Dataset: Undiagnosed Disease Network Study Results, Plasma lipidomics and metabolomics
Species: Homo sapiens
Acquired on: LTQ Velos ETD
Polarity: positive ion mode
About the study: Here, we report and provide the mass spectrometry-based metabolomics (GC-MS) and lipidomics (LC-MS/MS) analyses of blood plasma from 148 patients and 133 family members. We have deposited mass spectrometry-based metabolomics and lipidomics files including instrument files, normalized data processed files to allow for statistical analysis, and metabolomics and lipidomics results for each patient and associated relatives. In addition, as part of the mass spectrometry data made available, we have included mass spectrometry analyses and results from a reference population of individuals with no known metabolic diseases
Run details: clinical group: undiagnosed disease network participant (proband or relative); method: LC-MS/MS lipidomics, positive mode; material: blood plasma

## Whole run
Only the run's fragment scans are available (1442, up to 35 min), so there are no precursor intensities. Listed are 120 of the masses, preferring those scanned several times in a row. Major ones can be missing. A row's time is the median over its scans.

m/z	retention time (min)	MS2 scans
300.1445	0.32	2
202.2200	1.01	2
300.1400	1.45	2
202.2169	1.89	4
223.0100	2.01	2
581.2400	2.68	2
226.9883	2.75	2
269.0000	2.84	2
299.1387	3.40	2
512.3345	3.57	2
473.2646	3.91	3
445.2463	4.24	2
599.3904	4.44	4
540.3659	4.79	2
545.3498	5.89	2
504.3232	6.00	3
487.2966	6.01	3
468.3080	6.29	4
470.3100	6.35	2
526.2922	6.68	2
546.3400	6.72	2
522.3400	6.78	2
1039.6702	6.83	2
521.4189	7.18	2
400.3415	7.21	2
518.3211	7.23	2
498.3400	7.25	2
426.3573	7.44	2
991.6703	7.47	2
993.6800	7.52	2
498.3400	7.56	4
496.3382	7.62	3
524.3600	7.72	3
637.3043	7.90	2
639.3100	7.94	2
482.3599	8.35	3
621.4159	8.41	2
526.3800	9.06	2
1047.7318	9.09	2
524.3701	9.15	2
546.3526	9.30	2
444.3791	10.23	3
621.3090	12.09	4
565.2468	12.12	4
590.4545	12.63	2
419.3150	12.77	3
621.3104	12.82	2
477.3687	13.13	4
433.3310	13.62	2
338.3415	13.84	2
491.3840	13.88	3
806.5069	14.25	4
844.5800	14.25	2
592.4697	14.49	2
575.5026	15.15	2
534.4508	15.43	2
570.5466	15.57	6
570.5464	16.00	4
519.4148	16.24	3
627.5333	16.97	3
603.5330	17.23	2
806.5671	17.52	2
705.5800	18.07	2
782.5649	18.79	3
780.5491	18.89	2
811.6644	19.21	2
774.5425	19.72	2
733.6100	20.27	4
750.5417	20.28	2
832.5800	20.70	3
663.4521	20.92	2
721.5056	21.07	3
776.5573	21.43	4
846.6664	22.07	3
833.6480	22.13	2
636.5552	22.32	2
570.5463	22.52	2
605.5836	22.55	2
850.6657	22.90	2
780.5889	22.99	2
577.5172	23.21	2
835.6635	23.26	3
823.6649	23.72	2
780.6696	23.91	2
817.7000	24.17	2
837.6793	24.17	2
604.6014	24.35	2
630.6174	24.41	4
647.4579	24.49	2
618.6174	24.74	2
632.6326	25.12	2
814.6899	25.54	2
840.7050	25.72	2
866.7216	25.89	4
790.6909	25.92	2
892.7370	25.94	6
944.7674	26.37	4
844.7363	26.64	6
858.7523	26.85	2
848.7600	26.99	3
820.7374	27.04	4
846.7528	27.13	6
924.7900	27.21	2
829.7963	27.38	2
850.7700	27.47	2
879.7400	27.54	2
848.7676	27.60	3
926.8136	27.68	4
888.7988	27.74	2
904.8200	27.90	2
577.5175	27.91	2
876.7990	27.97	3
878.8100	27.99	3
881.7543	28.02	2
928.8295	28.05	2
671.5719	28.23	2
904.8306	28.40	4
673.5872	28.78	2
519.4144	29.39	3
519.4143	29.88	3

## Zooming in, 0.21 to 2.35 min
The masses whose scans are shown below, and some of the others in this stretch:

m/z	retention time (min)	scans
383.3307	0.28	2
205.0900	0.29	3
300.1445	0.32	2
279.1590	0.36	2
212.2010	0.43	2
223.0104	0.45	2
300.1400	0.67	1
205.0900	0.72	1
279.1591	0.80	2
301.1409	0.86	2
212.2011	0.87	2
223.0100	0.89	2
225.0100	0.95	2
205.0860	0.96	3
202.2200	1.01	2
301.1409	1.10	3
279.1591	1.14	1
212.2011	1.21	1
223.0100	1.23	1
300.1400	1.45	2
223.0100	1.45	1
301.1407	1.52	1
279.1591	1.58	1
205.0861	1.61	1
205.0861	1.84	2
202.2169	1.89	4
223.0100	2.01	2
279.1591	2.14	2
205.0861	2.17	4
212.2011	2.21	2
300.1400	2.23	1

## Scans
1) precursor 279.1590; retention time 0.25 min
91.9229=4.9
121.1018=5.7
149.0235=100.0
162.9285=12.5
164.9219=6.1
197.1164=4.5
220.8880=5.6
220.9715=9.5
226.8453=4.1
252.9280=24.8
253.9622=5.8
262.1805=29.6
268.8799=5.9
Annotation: C16H23O4+; most likely C16H22O4 as [M+H]+. No structure assigned. This scan alone may not settle the call.
Annotated peaks:
  121.1018 C9H13+ (C7H10O4 lost)
  149.0235 C8H5O3+ (C8H18O lost)
  197.1164 C11H17O3+ (C5H6O lost)
Chance of each structure for C16H22O4 [M+H]+:
  Dibutyl phthalate, CCCCOC(=O)c1ccccc1C(=O)OCCCC, p=0.29
  Diisobutyl phthalate, CC(C)COC(=O)c1ccccc1C(=O)OCC(C)C, p=0.09
  MEHP, CCCCC(CC)COC(=O)c1ccccc1C(=O)O, p=0.06
  Octyl hydrogen phthalate, CCCCCCCCOC(=O)c1ccccc1C(=O)O, p=0.04
  not listed, p=0.52

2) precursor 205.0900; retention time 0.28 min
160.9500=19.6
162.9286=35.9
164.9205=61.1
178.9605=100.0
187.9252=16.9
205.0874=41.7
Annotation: Reads as inorganic or metal-containing ion.

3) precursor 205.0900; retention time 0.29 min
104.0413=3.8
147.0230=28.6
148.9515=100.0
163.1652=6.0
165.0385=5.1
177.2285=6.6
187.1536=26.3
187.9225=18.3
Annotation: Reads as inorganic or metal-containing ion. This scan alone may not settle the call.

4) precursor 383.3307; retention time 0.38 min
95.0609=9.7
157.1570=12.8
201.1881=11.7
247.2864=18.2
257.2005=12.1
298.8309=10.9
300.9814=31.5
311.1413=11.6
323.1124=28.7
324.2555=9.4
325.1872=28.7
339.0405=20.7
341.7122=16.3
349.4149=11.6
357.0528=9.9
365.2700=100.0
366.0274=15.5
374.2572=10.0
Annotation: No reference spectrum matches. No formula scored well. Low-mass fragments fit 95.0609 C5H7N2+.

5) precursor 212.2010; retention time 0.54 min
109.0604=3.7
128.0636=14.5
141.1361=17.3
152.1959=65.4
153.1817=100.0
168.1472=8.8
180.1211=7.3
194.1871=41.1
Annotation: Best ion formula, uncertain: C13H26NO+. This scan alone may not settle the call. Some main peaks are unassigned, so the spectrum may be mixed.

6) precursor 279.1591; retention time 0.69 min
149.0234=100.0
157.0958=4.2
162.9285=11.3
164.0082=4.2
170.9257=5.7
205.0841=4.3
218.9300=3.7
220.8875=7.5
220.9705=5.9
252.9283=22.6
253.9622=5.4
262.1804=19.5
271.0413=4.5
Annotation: C16H23O4+; most likely C16H22O4 as [M+H]+. No structure assigned. Likely class: Benzene and substituted derivatives. This scan alone may not settle the call.
Annotated peaks:
  149.0234 C8H5O3+ (C8H18O lost)
Chance of each structure for C16H22O4 [M+H]+:
  Dibutyl phthalate, CCCCOC(=O)c1ccccc1C(=O)OCCCC, p=0.29
  Diisobutyl phthalate, CC(C)COC(=O)c1ccccc1C(=O)OCC(C)C, p=0.09
  MEHP, CCCCC(CC)COC(=O)c1ccccc1C(=O)O, p=0.06
  Octyl hydrogen phthalate, CCCCCCCCOC(=O)c1ccccc1C(=O)O, p=0.04
  not listed, p=0.52

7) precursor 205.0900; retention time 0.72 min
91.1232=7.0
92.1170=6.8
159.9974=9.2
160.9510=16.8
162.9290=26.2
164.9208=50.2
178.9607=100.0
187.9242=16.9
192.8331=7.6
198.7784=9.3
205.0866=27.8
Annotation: Reads as inorganic or metal-containing ion.

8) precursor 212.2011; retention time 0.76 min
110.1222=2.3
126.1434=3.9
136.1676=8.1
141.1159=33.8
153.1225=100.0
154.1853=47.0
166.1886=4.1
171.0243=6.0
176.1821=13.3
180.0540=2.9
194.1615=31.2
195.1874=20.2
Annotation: Best ion formula, uncertain: C13H26NO+. This scan alone may not settle the call. Some main peaks are unassigned, so the spectrum may be mixed.

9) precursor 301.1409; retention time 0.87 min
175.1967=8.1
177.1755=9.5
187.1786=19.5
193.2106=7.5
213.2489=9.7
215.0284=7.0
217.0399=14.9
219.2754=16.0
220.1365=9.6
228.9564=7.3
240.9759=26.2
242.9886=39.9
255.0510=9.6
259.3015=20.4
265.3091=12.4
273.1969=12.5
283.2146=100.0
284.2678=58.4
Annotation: Best ion formula, uncertain: C16H22NaO4+. Another ion of the same compound would help confirm this. Some main peaks are unassigned, so the spectrum may be mixed.

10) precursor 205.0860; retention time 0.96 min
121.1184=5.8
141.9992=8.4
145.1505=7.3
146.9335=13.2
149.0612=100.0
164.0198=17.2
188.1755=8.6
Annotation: Best ion formula, uncertain: C12H13O3+. This scan alone may not settle the call. Some main peaks are unassigned, so the spectrum may be mixed.

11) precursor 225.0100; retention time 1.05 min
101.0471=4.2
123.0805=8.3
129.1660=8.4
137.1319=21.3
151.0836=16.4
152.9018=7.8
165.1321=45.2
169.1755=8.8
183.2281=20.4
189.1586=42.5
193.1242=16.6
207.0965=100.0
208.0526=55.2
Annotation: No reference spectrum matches. No formula scored well.

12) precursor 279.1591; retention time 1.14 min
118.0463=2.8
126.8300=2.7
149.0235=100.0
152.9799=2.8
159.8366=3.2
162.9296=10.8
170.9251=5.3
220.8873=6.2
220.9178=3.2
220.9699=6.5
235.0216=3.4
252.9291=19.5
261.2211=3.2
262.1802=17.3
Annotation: C16H23O4+; most likely C16H22O4 as [M+H]+. No structure assigned. Likely class: Benzene and substituted derivatives. This scan alone may not settle the call.
Annotated peaks:
  149.0235 C8H5O3+ (C8H18O lost)
Chance of each structure for C16H22O4 [M+H]+:
  Dibutyl phthalate, CCCCOC(=O)c1ccccc1C(=O)OCCCC, p=0.29
  Diisobutyl phthalate, CC(C)COC(=O)c1ccccc1C(=O)OCC(C)C, p=0.09
  MEHP, CCCCC(CC)COC(=O)c1ccccc1C(=O)O, p=0.06
  Octyl hydrogen phthalate, CCCCCCCCOC(=O)c1ccccc1C(=O)O, p=0.04
  not listed, p=0.52

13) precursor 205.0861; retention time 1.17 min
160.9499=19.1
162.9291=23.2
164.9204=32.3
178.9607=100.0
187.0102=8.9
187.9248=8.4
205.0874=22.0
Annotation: Reads as inorganic or metal-containing ion.

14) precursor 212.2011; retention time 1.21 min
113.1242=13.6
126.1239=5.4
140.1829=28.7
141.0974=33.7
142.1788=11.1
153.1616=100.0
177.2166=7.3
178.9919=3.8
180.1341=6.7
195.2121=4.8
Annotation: Best ion formula, uncertain: C13H26NO+. This scan alone may not settle the call. Some main peaks are unassigned, so the spectrum may be mixed.

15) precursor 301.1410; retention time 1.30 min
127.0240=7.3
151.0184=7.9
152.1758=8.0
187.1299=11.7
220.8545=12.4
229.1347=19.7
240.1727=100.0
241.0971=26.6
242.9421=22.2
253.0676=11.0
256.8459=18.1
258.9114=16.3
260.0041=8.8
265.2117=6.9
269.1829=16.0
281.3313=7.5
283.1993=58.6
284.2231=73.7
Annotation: The ion is C16H22NaO4+. Another ion of the same compound would help confirm this. Some main peaks are unassigned, so the spectrum may be mixed.

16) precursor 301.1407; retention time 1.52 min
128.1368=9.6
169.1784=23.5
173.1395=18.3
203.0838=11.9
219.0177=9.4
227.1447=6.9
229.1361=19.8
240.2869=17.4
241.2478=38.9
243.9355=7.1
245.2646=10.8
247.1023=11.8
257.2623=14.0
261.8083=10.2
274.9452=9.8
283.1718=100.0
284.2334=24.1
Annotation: The ion is C16H22NaO4+. Another ion of the same compound would help confirm this. Some main peaks are unassigned, so the spectrum may be mixed.

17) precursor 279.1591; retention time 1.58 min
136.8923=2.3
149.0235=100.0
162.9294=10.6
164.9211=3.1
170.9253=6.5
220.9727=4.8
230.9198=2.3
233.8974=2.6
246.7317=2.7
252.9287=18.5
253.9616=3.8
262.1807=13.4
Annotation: C16H23O4+; most likely C16H22O4 as [M+H]+. No structure assigned. Likely class: Benzene and substituted derivatives. This scan alone may not settle the call.
Annotated peaks:
  149.0235 C8H5O3+ (C8H18O lost)

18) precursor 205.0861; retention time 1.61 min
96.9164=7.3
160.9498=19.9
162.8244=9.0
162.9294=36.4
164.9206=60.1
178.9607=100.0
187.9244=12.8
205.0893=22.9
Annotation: Reads as inorganic or metal-containing ion.

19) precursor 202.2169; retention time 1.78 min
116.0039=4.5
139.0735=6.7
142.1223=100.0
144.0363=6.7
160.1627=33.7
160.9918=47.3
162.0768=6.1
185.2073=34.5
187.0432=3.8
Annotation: The ion is C12H28NO+. This scan alone may not settle the call. Some main peaks are unassigned, so the spectrum may be mixed.

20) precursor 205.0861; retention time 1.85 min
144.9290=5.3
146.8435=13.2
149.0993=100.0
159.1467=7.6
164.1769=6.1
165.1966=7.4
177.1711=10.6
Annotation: Best ion formula, uncertain: C12H13O3+. This scan alone may not settle the call. Some main peaks are unassigned, so the spectrum may be mixed.

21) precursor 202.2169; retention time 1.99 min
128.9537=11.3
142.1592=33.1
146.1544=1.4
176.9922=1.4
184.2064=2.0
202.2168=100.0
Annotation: C12H28NO+; most likely C12H27NO as [M+H]+. No structure assigned.
Annotated peaks:
  142.1592 C9H20N+ (C3H8O lost)
  146.1544 C8H20NO+ (C4H8 lost)
  184.2064 C12H26N+ (H2O lost)
  202.2168 precursor

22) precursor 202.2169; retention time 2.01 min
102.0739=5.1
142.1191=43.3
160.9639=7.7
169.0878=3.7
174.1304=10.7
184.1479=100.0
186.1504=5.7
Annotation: The ion is C12H28NO+. This scan alone may not settle the call. Some main peaks are unassigned, so the spectrum may be mixed.

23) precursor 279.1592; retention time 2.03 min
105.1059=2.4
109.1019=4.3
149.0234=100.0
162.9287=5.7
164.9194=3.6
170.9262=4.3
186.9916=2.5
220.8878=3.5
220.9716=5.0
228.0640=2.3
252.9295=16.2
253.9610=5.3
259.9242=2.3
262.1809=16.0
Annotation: C16H23O4+; most likely C16H22O4 as [M+H]+. No structure assigned. This scan alone may not settle the call.
Annotated peaks:
  109.1019 C8H13+ (C8H10O4 lost)
  149.0234 C8H5O3+ (C8H18O lost)

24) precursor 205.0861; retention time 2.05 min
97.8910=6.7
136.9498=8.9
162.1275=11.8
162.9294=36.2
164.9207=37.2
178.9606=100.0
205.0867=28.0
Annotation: Reads as inorganic or metal-containing ion.

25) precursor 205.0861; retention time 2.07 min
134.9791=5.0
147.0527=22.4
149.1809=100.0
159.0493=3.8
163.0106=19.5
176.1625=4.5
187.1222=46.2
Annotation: Best ion formula, uncertain: C12H13O3+. This scan alone may not settle the call. Some main peaks are unassigned, so the spectrum may be mixed.

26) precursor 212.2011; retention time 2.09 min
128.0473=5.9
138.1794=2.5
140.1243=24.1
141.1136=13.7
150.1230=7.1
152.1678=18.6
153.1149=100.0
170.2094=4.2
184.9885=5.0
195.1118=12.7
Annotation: Best ion formula, uncertain: C13H26NO+.

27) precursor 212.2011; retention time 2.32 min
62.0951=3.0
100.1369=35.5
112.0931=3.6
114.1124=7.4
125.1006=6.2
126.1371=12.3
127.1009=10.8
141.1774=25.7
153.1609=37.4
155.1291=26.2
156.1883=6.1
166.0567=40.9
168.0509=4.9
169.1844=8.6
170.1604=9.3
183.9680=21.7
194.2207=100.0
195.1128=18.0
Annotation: Best ion formula, uncertain: C13H26NO+. This scan alone may not settle the call. Some main peaks are unassigned, so the spectrum may be mixed.

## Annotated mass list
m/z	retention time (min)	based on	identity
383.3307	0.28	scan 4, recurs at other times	not assigned (perhaps background, or a peak's tail)
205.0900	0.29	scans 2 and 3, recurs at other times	probably an inorganic or metal-containing ion (perhaps background, or a peak's tail)
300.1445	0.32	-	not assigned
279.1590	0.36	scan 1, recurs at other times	probably C16H22O4 [M+H]+ (perhaps background, or a peak's tail)
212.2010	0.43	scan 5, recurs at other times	tentatively C13H26NO+ (the spectrum may be mixed) (perhaps background, or a peak's tail)
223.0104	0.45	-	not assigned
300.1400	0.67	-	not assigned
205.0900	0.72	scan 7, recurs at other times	probably an inorganic or metal-containing ion (perhaps background, or a peak's tail)
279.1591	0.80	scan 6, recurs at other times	probably C16H22O4 [M+H]+ (perhaps background, or a peak's tail)
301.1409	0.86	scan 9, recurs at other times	tentatively C16H22NaO4+ (the spectrum may be mixed) (perhaps background, or a peak's tail)
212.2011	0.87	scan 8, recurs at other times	tentatively C13H26NO+ (the spectrum may be mixed) (perhaps background, or a peak's tail)
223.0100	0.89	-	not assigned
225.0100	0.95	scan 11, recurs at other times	not assigned (perhaps background, or a peak's tail)
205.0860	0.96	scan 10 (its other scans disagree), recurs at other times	tentatively C12H13O3+ (the spectrum may be mixed) (perhaps background, or a peak's tail)
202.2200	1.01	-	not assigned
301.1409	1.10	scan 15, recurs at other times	probably C16H22NaO4+ (the spectrum may be mixed) (perhaps background, or a peak's tail)
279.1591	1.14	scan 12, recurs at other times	probably C16H22O4 [M+H]+ (perhaps background, or a peak's tail)
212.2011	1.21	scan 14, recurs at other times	tentatively C13H26NO+ (the spectrum may be mixed) (perhaps background, or a peak's tail)
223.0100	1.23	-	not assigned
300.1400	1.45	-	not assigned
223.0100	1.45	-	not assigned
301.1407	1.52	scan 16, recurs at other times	probably C16H22NaO4+ (the spectrum may be mixed) (perhaps background, or a peak's tail)
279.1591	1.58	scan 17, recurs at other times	probably C16H22O4 [M+H]+ (perhaps background, or a peak's tail)
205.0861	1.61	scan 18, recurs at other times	probably an inorganic or metal-containing ion (perhaps background, or a peak's tail)
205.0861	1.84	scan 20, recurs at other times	tentatively C12H13O3+ (the spectrum may be mixed) (perhaps background, or a peak's tail)
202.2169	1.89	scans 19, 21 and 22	probably C12H27NO [M+H]+
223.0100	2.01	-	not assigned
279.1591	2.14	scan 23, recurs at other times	probably C16H22O4 [M+H]+ (perhaps background, or a peak's tail)
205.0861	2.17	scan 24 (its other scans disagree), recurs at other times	probably an inorganic or metal-containing ion (perhaps background, or a peak's tail)
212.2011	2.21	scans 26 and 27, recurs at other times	tentatively C13H26NO+ (perhaps background, or a peak's tail)
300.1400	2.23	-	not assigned